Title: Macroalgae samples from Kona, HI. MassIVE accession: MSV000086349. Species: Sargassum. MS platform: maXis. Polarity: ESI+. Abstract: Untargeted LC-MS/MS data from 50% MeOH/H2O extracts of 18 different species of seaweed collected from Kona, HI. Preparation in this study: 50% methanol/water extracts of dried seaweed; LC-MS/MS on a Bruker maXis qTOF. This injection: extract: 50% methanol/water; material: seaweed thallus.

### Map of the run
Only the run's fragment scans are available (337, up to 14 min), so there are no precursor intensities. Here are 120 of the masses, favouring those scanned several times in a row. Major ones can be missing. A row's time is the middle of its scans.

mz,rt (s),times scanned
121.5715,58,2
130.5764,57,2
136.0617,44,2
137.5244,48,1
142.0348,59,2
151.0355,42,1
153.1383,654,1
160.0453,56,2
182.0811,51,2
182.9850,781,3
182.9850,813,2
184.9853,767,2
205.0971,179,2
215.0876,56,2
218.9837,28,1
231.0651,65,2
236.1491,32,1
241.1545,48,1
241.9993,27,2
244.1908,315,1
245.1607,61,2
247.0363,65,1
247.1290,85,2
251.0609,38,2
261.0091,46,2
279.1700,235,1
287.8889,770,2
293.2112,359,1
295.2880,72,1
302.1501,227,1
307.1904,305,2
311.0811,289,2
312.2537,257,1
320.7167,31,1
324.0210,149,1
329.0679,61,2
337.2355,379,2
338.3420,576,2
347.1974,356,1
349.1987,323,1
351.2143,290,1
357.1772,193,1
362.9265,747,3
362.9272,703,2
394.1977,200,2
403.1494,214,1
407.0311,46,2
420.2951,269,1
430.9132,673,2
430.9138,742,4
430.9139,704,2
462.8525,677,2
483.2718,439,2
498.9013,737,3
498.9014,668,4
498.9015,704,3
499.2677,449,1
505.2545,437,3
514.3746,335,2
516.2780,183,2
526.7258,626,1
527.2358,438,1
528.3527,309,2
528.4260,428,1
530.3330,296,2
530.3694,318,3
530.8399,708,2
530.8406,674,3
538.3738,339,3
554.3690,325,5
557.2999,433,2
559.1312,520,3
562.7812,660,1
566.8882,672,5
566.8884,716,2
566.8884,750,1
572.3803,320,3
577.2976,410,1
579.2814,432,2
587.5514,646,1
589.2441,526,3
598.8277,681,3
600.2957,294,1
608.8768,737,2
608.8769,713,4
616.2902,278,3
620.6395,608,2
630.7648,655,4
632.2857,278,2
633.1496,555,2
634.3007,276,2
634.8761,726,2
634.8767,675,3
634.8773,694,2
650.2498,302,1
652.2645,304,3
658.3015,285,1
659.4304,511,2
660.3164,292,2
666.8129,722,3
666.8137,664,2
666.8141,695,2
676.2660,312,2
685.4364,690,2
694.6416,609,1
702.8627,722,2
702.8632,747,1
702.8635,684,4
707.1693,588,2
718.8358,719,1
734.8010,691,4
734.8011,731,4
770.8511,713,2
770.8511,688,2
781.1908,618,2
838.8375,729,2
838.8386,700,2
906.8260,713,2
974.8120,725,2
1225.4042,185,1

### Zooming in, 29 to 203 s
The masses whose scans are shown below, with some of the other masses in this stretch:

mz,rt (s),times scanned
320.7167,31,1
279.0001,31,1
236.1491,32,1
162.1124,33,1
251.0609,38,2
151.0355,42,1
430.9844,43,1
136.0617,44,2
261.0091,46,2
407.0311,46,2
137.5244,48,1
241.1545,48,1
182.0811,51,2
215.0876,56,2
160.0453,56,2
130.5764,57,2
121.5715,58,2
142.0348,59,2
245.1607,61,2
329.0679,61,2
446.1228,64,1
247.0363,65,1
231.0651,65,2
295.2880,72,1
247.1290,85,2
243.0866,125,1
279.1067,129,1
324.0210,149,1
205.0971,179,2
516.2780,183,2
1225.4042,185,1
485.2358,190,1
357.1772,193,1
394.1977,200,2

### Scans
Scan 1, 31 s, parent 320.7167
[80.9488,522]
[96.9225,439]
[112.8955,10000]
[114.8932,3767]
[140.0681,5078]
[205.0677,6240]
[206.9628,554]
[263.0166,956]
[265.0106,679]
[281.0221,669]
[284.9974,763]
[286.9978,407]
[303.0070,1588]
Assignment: Reads as inorganic or metal-containing ion.

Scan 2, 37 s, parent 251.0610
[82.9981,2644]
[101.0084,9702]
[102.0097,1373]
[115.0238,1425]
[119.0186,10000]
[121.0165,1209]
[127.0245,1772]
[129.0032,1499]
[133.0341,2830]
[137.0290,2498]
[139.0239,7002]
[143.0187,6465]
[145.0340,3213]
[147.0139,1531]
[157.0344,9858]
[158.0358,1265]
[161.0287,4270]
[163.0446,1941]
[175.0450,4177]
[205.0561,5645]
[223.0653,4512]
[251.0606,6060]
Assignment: Neutral losses: CO to 223.0653, CH2O2 to 205.0561, C5H8O4 to 119.0186.

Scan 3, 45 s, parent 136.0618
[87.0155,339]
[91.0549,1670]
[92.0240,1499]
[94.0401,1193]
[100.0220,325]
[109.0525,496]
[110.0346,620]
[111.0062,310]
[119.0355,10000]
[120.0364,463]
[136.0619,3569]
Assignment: Composition C5H6N5+; not identified further. Class: Imidazopyrimidines.
Assigned peaks: 92.0240 C4H2N3+ (loss of CH4N2) | 94.0401 C4H4N3+ (loss of CH2N2) | 119.0355 C5H3N4+ (loss of NH3) | 136.0619 precursor

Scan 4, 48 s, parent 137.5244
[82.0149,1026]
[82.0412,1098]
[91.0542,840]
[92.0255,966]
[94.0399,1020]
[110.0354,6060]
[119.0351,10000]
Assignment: Not annotated.

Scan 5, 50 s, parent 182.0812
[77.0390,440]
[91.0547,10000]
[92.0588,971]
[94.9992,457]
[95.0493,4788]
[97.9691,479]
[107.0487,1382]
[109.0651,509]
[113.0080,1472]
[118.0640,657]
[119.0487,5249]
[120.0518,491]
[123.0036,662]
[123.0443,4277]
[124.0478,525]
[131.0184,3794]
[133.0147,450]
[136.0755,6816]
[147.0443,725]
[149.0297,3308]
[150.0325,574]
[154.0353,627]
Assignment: [M+H]+ of C9H11NO3. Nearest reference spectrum Tyrosine, NC(Cc1ccc(O)cc1)C(=O)O; the fit is partial, so an isomer is as likely.
Assigned peaks: 77.0390 C6H5+ | 91.0547 C7H7+ (loss of C2H5NO3) | 95.0493 C6H7O+ (loss of C3H5NO2) | 107.0487 C7H7O+ (loss of C2H5NO2) | 109.0651 C7H9O+ (loss of C2H3NO2) | 119.0487 C8H7O+ (loss of CH5NO2) | 123.0443 C7H7O2+ (loss of C2H5NO) | 136.0755 C8H10NO+ (loss of CH2O2) | 147.0443 C9H7O2+ (loss of H2O + NH3)

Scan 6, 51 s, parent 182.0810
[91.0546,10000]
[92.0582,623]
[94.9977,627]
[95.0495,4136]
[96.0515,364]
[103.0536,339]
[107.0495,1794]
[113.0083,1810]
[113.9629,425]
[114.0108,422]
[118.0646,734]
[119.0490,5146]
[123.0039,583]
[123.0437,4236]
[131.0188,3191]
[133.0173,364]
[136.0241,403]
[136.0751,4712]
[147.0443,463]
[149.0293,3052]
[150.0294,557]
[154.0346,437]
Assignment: Tentative: Tyrosine (C9H11NO3, [M+H]+), NC(Cc1ccc(O)cc1)C(=O)O, or a close isomer.
Assigned peaks: 91.0546 C7H7+ (loss of C2H5NO3) | 95.0495 C6H7O+ (loss of C3H5NO2) | 103.0536 C8H7+ (loss of CH5NO3) | 107.0495 C7H7O+ (loss of C2H5NO2) | 118.0646 C8H8N+ (loss of CH2O2 + H2O) | 119.0490 C8H7O+ (loss of CH5NO2) | 123.0437 C7H7O2+ (loss of C2H5NO) | 136.0751 C8H10NO+ (loss of CH2O2) | 147.0443 C9H7O2+ (loss of H2O + NH3)

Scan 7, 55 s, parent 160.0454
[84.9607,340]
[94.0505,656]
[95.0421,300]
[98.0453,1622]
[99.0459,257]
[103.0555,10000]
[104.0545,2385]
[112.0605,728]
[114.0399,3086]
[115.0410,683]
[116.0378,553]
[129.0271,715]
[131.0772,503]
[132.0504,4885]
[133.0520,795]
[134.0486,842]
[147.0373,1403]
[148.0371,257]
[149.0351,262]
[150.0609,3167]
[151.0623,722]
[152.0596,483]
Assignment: Neutral losses: CO to 132.0504, CH2O2 to 114.0399.

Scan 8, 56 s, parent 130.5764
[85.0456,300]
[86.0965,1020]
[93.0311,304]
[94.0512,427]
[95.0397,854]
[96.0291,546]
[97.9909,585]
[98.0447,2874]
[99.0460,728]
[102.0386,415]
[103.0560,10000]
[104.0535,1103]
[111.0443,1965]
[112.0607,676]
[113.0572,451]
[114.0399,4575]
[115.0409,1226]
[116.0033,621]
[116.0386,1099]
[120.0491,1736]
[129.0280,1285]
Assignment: Unassigned.

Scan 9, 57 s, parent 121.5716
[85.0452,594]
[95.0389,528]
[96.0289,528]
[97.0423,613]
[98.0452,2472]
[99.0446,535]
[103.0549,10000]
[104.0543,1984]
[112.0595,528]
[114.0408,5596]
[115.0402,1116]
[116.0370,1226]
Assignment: Unknown.

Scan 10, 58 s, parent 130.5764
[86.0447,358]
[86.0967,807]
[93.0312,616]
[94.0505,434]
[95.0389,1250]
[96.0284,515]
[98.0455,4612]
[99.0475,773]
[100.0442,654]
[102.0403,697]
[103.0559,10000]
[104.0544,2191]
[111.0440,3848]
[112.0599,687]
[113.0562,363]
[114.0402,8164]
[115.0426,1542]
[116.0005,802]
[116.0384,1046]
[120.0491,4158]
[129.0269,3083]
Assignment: Unassigned.

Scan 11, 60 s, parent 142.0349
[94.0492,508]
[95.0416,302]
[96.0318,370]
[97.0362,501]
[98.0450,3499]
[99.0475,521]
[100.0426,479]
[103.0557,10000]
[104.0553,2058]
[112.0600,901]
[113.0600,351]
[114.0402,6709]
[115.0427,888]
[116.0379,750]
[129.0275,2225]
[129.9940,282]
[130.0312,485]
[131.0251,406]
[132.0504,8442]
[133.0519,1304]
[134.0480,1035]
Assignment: Neutral losses: CO to 114.0402, CO2 to 98.0450.

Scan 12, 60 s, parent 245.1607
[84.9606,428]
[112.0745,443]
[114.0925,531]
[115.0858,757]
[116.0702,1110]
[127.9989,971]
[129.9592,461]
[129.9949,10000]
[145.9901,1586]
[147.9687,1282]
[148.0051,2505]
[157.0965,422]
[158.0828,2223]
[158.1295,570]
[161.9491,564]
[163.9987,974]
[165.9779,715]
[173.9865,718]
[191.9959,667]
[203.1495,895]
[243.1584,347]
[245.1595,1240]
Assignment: By mass alone: 116.0702 C5H10NO2+, 115.0858 C5H11N2O+.

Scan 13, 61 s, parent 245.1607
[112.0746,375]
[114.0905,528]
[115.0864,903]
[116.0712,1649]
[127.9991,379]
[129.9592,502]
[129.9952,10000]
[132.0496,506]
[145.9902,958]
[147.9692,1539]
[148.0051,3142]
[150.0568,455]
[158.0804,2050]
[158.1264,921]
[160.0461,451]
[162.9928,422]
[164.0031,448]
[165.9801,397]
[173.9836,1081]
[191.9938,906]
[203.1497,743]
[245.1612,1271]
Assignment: By mass alone: 116.0712 C5H10NO2+, 115.0864 C5H11N2O+.

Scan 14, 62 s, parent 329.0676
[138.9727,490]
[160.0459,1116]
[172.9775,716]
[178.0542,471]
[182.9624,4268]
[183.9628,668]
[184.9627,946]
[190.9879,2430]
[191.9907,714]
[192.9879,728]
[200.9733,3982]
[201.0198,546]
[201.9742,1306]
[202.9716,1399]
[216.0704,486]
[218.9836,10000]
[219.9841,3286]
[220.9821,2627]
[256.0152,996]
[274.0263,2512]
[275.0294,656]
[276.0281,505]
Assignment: Reads as inorganic or metal-containing ion.

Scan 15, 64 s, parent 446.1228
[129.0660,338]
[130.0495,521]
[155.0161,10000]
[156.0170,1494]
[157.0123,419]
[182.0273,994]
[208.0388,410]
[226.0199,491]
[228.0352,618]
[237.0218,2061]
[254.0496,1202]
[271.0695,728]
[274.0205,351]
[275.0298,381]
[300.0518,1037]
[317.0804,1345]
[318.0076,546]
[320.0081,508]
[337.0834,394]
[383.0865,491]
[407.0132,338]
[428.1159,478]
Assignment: Formula candidates: C17H24N3O9S+ 0.80. Top candidate: [M+H]+ of C17H23N3O9S. Assuming C17H24N3O9S+: assigned ions: 320.0081 C10H10NO9S+, 318.0076 C14H8NO6S+, 317.0804 C12H17N2O6S+, 254.0496 C7H12NO9+, 237.0218 C11H9O4S+, 228.0352 C5H10NO9+, 226.0199 C5H8NO9+, 182.0273 C8H8NO2S+, 157.0123 C6H5O5+, 155.0161 C7H7O2S+, 130.0495 C5H8NO3+. Neutral losses: C5H7NO3 to 317.0804.

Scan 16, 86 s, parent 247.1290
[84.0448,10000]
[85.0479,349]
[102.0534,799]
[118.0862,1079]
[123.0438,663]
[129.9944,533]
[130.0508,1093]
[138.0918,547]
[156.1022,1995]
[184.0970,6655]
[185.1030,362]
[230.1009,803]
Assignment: Tentatively gamma-glutamylvaline, CC(C)C(NC(=O)CCC(N)C(=O)O)C(=O)O (C10H18N2O5, [M+H]+).
Assigned peaks: 84.0448 C4H6NO+ | 118.0862 C5H12NO2+ | 123.0438 C7H7O2+ | 130.0508 C5H8NO3+ | 138.0918 C8H12NO+ | 156.1022 C8H14NO2+ (loss of C2H5NO3) | 184.0970 C9H14NO3+ (loss of CH5NO2)
Ranked candidates for C10H18N2O5 [M+H]+: gamma-glutamylvaline, CC(C)C(NC(=O)CCC(N)C(=O)O)C(=O)O (0.55) | 2-amino-5-[[(1S)-1-carboxybutyl]amino]-5-oxopentanoic acid, CCCC(NC(=O)CCC(N)C(=O)O)C(=O)O (0.04) | H-glu-val-oh, CC(C)C(NC(=O)C(N)CCC(=O)O)C(=O)O (0.03) | other (0.38)

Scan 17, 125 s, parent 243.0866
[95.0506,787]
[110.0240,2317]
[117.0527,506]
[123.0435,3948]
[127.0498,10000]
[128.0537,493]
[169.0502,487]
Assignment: By mass alone: 127.0498 C5H7N2O2+, 110.0240 C5H4NO2+.

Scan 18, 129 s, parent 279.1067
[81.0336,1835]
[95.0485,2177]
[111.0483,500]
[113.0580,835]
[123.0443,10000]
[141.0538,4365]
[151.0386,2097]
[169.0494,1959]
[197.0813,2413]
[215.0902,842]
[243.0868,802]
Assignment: C11H19O8+; most likely C11H18O8 as [M+H]+. No structure assigned.
Assigned peaks: 81.0336 C5H5O+ | 95.0485 C6H7O+ | 123.0443 C7H7O2+ | 141.0538 C7H9O3+ | 151.0386 C8H7O3+ | 169.0494 C8H9O4+ | 197.0813 C10H13O4+ | 243.0868 C11H15O6+ (loss of 2 H2O)

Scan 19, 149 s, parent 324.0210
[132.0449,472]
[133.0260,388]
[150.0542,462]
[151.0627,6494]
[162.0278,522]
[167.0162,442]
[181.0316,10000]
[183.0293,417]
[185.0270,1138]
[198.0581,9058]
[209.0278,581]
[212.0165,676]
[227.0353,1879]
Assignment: C10H14NO7S2+; most likely C10H13NO7S2 as [M+H]+. No structure assigned.
Assigned peaks: 132.0449 C8H6NO+ | 150.0542 C8H8NO2+ | 151.0627 C8H9NO2+• | 167.0162 C8H7O2S+ | 181.0316 C9H9O2S+ | 185.0270 C8H9O3S+ | 198.0581 C9H12NO2S+

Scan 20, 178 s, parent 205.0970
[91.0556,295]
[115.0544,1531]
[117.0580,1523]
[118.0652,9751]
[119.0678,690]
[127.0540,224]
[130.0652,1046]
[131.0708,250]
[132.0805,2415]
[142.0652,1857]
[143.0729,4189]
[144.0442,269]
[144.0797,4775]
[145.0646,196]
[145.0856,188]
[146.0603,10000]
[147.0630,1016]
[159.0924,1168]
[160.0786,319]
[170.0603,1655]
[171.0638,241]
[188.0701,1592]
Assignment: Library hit: Tryptophan; C11H12N2O2; [M+H]+; O=C(O)C(N)Cc1c[nH]c2ccccc12.
Assigned peaks: 115.0544 C9H7+ (loss of C2H6N2O2) | 117.0580 C8H7N+• | 118.0652 C8H8N+ (*c1c[nH]c2ccccc12) | 127.0540 C10H7+ (loss of CH6N2O2) | 130.0652 C9H8N+ indolylmethyl (quinolinium) | 132.0805 C9H10N+ (*Cc1c[nH]c2ccccc12) | 142.0652 C10H8N+ (loss of CH5NO2) | 143.0729 C10H9N+• | 146.0603 C9H8NO+ (loss of C2H5NO) | 159.0924 C10H11N2+ tryptophan immonium | 170.0603 C11H8NO+ (loss of H2O + NH3) | 188.0701 C11H10NO2+ (loss of NH3)

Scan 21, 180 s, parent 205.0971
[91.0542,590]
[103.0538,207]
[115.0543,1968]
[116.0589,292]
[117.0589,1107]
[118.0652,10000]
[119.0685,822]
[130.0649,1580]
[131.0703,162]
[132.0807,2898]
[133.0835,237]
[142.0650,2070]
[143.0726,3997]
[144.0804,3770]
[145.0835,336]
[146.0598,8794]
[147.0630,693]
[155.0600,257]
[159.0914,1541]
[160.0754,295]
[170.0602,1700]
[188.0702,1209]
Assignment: Level 2: Tryptophan | C11H12N2O2 | [M+H]+ | NC(Cc1c[nH]c2ccccc12)C(=O)O.
Assigned peaks: 91.0542 C7H7+ | 115.0543 C9H7+ (loss of C2H6N2O2) | 118.0652 C8H8N+ (*c1c[nH]c2ccccc12) | 130.0649 C9H8N+ indolylmethyl (quinolinium) | 132.0807 C9H10N+ (*Cc1c[nH]c2ccccc12) | 142.0650 C10H8N+ (loss of CH5NO2) | 143.0726 C10H9N+• | 144.0804 C10H10N+ (loss of CH3NO2) | 146.0598 C9H8NO+ (loss of C2H5NO) | 159.0914 C10H11N2+ tryptophan immonium | 170.0602 C11H8NO+ (loss of H2O + NH3) | 188.0702 C11H10NO2+ (loss of NH3)

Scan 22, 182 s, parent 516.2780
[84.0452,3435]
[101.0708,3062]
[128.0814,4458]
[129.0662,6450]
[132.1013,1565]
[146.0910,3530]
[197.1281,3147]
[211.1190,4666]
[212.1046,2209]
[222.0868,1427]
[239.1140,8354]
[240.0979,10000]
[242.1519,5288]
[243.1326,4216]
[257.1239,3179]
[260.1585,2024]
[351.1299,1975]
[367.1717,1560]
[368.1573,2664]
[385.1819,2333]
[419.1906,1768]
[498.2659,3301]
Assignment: C21H38N7O8+; most likely C21H37N7O8 as [M+H]+. No structure assigned.
Assigned peaks: 84.0452 C4H6NO+ | 101.0708 C4H9N2O+ | 128.0814 C5H10N3O+ | 129.0662 C5H9N2O2+ | 132.1013 C6H14NO2+ | 197.1281 C10H17N2O2+ | 211.1190 C9H15N4O2+ | 222.0868 C10H12N3O3+ | 239.1140 C10H15N4O3+ | 240.0979 C10H14N3O4+ | 243.1326 C9H17N5O3+• | 351.1299 C17H21NO7+• | 367.1717 C15H23N6O5+ | 368.1573 C15H22N5O6+ | 385.1819 C15H25N6O6+ | 498.2659 C21H36N7O7+ (loss of H2O)
Ranked candidates for C21H37N7O8 [M+H]+: CC(C)CC(NC(=O)C(CCC(N)=O)NC(=O)C(CCC(N)=O)NC(=O)C(N)CCC(N)=O)C(=O)O (in silico) (0.07) | CCC(C)C(NC(=O)C(CCC(N)=O)NC(=O)C(CCC(N)=O)NC(=O)C(N)CCC(N)=O)C(=O)O (in silico) (0.05) | other (0.88)

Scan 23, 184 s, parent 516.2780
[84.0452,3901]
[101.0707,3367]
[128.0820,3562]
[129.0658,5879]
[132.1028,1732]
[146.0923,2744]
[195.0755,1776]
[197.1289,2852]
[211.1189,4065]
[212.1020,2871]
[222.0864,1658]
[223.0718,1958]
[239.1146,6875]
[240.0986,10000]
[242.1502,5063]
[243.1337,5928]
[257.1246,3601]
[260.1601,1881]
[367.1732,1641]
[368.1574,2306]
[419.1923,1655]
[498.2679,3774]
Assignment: C21H38N7O8+; most likely C21H37N7O8 as [M+H]+. No structure assigned.
Assigned peaks: 84.0452 C4H6NO+ | 101.0707 C4H9N2O+ | 128.0820 C5H10N3O+ | 129.0658 C5H9N2O2+ | 132.1028 C6H14NO2+ | 146.0923 C5H12N3O2+ | 195.0755 C9H11N2O3+ | 197.1289 C10H17N2O2+ | 211.1189 C9H15N4O2+ | 222.0864 C10H12N3O3+ | 239.1146 C10H15N4O3+ | 242.1502 C11H20N3O3+ | 243.1337 C11H19N2O4+ | 257.1246 C10H17N4O4+ | 260.1601 C11H22N3O4+ | 367.1732 C15H23N6O5+ | 368.1574 C15H22N5O6+ | 419.1923 C20H27N4O6+ | 498.2679 C21H36N7O7+ (loss of H2O)
Ranked candidates for C21H37N7O8 [M+H]+: CC(C)CC(NC(=O)C(CCC(N)=O)NC(=O)C(CCC(N)=O)NC(=O)C(N)CCC(N)=O)C(=O)O (in silico) (0.07) | CCC(C)C(NC(=O)C(CCC(N)=O)NC(=O)C(CCC(N)=O)NC(=O)C(N)CCC(N)=O)C(=O)O (in silico) (0.05) | other (0.88)

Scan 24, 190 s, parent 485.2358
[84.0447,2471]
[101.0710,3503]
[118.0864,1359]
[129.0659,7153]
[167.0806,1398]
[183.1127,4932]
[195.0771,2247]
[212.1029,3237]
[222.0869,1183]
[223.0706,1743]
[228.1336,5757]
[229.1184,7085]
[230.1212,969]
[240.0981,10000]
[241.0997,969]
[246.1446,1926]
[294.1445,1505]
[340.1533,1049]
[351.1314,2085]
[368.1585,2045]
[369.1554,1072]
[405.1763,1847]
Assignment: C20H33N6O8+; most likely C20H32N6O8 as [M+H]+. No structure assigned.
Assigned peaks: 84.0447 C4H6NO+ | 101.0710 C4H9N2O+ | 118.0864 C5H12NO2+ | 129.0659 C5H9N2O2+ | 167.0806 C8H11N2O2+ | 183.1127 C9H15N2O2+ | 195.0771 C9H11N2O3+ | 212.1029 C9H14N3O3+ | 222.0869 C10H12N3O3+ | 223.0706 C10H11N2O4+ | 228.1336 C10H18N3O3+ | 229.1184 C10H17N2O4+ | 240.0981 C10H14N3O4+ | 246.1446 C10H20N3O4+ | 294.1445 C14H20N3O4+ | 340.1533 C18H20N4O3+• | 405.1763 C19H25N4O6+
Ranked candidates for C20H32N6O8 [M+H]+: CC(C)C(NC(=O)C(CCC(N)=O)NC(=O)C(CCC(N)=O)NC(=O)C1CCC(=O)N1)C(=O)O (in silico) (0.21) | other (0.79)

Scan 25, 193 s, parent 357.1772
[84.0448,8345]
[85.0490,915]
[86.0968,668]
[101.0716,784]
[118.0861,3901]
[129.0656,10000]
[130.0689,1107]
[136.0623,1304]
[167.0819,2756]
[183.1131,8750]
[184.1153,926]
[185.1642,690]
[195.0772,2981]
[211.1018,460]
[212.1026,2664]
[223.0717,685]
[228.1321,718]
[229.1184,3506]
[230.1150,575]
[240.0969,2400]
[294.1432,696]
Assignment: Composition C15H25N4O6+; not identified further.
Assigned peaks: 84.0448 C4H6NO+ | 86.0968 C5H12N+ | 101.0716 C4H9N2O+ | 118.0861 C5H12NO2+ | 129.0656 C5H9N2O2+ | 136.0623 C7H8N2O+• | 167.0819 C8H11N2O2+ | 183.1131 C9H15N2O2+ | 185.1642 C10H21N2O+ | 195.0772 C9H11N2O3+ | 212.1026 C9H14N3O3+ | 223.0717 C10H11N2O4+ | 229.1184 C10H17N2O4+ | 240.0969 C10H14N3O4+
Ranked candidates: CC(C)C(NC(=O)C(CCC(N)=O)NC(=O)C1CCC(=O)N1)C(=O)O as [M+H]+ (in silico) (0.05) | Gln-Glu-Val, CC(C)C(NC(=O)C(CCC(=O)O)NC(=O)C(N)CCC(N)=O)C(=O)O as [M+H-H2O]+ (0.04) | Glu-Gln-Val, CC(C)C(NC(=O)C(CCC(N)=O)NC(=O)C(N)CCC(=O)O)C(=O)O as [M+H-H2O]+ (0.04) | other (0.87)

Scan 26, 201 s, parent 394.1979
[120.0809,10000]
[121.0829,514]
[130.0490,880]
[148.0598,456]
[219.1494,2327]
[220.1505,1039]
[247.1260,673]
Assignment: Tentatively Val-Phe-Glu, CC(C)C(N)C(=O)NC(Cc1ccccc1)C(=O)NC(CCC(=O)O)C(=O)O or a related isomer (C19H27N3O6, [M+H]+). Class: Polypeptides.
Assigned peaks: 120.0809 C8H10N+ | 130.0490 C5H8NO3+ | 148.0598 C5H10NO4+ | 219.1494 C13H19N2O+

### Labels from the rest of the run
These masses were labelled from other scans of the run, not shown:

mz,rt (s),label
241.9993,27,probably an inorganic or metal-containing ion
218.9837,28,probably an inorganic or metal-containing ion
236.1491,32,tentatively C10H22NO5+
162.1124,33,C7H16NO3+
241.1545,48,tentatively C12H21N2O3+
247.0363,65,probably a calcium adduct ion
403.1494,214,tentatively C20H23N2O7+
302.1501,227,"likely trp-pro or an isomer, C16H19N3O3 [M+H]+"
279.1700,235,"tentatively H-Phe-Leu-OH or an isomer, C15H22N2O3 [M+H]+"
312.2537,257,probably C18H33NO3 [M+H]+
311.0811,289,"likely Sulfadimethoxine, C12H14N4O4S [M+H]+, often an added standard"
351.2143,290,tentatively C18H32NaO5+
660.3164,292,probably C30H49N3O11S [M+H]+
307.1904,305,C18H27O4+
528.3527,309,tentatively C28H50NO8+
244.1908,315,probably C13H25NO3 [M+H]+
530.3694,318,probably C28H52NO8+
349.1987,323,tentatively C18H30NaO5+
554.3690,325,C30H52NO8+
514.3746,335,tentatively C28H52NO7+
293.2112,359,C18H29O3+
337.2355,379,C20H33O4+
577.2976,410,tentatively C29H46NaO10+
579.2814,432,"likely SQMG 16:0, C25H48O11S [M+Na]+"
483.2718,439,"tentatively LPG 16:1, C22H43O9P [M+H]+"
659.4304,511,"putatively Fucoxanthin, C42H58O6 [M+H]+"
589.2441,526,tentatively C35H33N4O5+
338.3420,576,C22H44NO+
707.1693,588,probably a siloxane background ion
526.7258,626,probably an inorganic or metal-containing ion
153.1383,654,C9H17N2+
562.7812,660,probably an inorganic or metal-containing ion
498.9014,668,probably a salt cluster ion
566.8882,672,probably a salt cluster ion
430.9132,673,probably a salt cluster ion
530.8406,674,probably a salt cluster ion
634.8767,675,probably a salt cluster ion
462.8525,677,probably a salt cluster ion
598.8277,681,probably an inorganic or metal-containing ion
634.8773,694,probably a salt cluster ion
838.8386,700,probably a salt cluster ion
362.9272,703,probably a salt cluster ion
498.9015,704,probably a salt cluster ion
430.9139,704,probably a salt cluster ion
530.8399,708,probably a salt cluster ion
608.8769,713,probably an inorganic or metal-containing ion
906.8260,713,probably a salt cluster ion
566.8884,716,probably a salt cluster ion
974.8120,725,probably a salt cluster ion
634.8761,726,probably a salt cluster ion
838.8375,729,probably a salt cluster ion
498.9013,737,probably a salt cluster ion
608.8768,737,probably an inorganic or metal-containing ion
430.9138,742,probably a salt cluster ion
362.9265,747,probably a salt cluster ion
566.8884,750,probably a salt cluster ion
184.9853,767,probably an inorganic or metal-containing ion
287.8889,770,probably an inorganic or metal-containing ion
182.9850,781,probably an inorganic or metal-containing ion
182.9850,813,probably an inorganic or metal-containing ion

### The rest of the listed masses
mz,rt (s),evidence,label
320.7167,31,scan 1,probably an inorganic or metal-containing ion
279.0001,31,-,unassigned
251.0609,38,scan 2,unassigned
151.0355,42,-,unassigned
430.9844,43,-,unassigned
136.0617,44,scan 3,C5H6N5+
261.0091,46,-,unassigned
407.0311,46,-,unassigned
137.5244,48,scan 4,unassigned
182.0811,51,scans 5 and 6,"tentatively Tyrosine or an isomer, C9H11NO3 [M+H]+"
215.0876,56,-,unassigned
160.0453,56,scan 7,unassigned
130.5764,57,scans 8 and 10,unassigned
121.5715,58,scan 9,unassigned
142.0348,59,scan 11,unassigned
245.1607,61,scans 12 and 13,unassigned
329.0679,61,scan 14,probably an inorganic or metal-containing ion
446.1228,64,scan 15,unassigned
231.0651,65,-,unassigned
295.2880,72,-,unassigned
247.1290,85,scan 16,"tentatively gamma-glutamylvaline, C10H18N2O5 [M+H]+"
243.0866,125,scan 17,unassigned
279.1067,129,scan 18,probably C11H18O8 [M+H]+
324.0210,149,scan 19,probably C10H13NO7S2 [M+H]+
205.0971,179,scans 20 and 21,"putatively Tryptophan, C11H12N2O2 [M+H]+"
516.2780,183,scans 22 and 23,probably C21H37N7O8 [M+H]+
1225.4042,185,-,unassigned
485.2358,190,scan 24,probably C20H32N6O8 [M+H]+
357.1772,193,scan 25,C15H25N4O6+
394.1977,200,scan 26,"tentatively Val-Phe-Glu or an isomer, C19H27N3O6 [M+H]+"
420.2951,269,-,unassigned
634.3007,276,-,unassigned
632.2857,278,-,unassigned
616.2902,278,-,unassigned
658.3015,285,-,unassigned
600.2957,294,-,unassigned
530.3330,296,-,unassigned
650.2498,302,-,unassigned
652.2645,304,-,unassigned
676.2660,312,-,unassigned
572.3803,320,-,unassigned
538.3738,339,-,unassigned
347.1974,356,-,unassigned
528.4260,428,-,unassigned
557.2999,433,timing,probably [M+H]+ of the molecule that gives 579.2814 (likely SQMG 16:0)
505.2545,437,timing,probably [M+Na]+ of the molecule that gives 483.2718 (tentatively LPG 16:1)
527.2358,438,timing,probably [M+2Na-H]+ of the molecule that gives 483.2718 (tentatively LPG 16:1)
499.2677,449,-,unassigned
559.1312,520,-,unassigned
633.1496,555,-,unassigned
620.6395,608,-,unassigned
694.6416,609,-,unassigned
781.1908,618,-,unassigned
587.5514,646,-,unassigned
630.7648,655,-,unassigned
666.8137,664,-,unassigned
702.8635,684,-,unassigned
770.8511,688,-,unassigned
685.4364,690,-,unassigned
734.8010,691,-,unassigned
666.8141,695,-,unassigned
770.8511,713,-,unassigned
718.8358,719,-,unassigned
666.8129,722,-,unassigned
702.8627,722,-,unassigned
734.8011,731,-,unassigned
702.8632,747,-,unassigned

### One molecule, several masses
- At 432 s, 2 masses probably come from one molecule, likely SQMG 16:0 (C25H48O11S): 579.2814 [M+Na]+ and 557.2999 [M+H]+.
- At 439 s, 3 masses probably come from one molecule, tentatively LPG 16:1 (C22H43O9P): 483.2718 [M+H]+, 505.2545 [M+Na]+ and 527.2358 [M+2Na-H]+.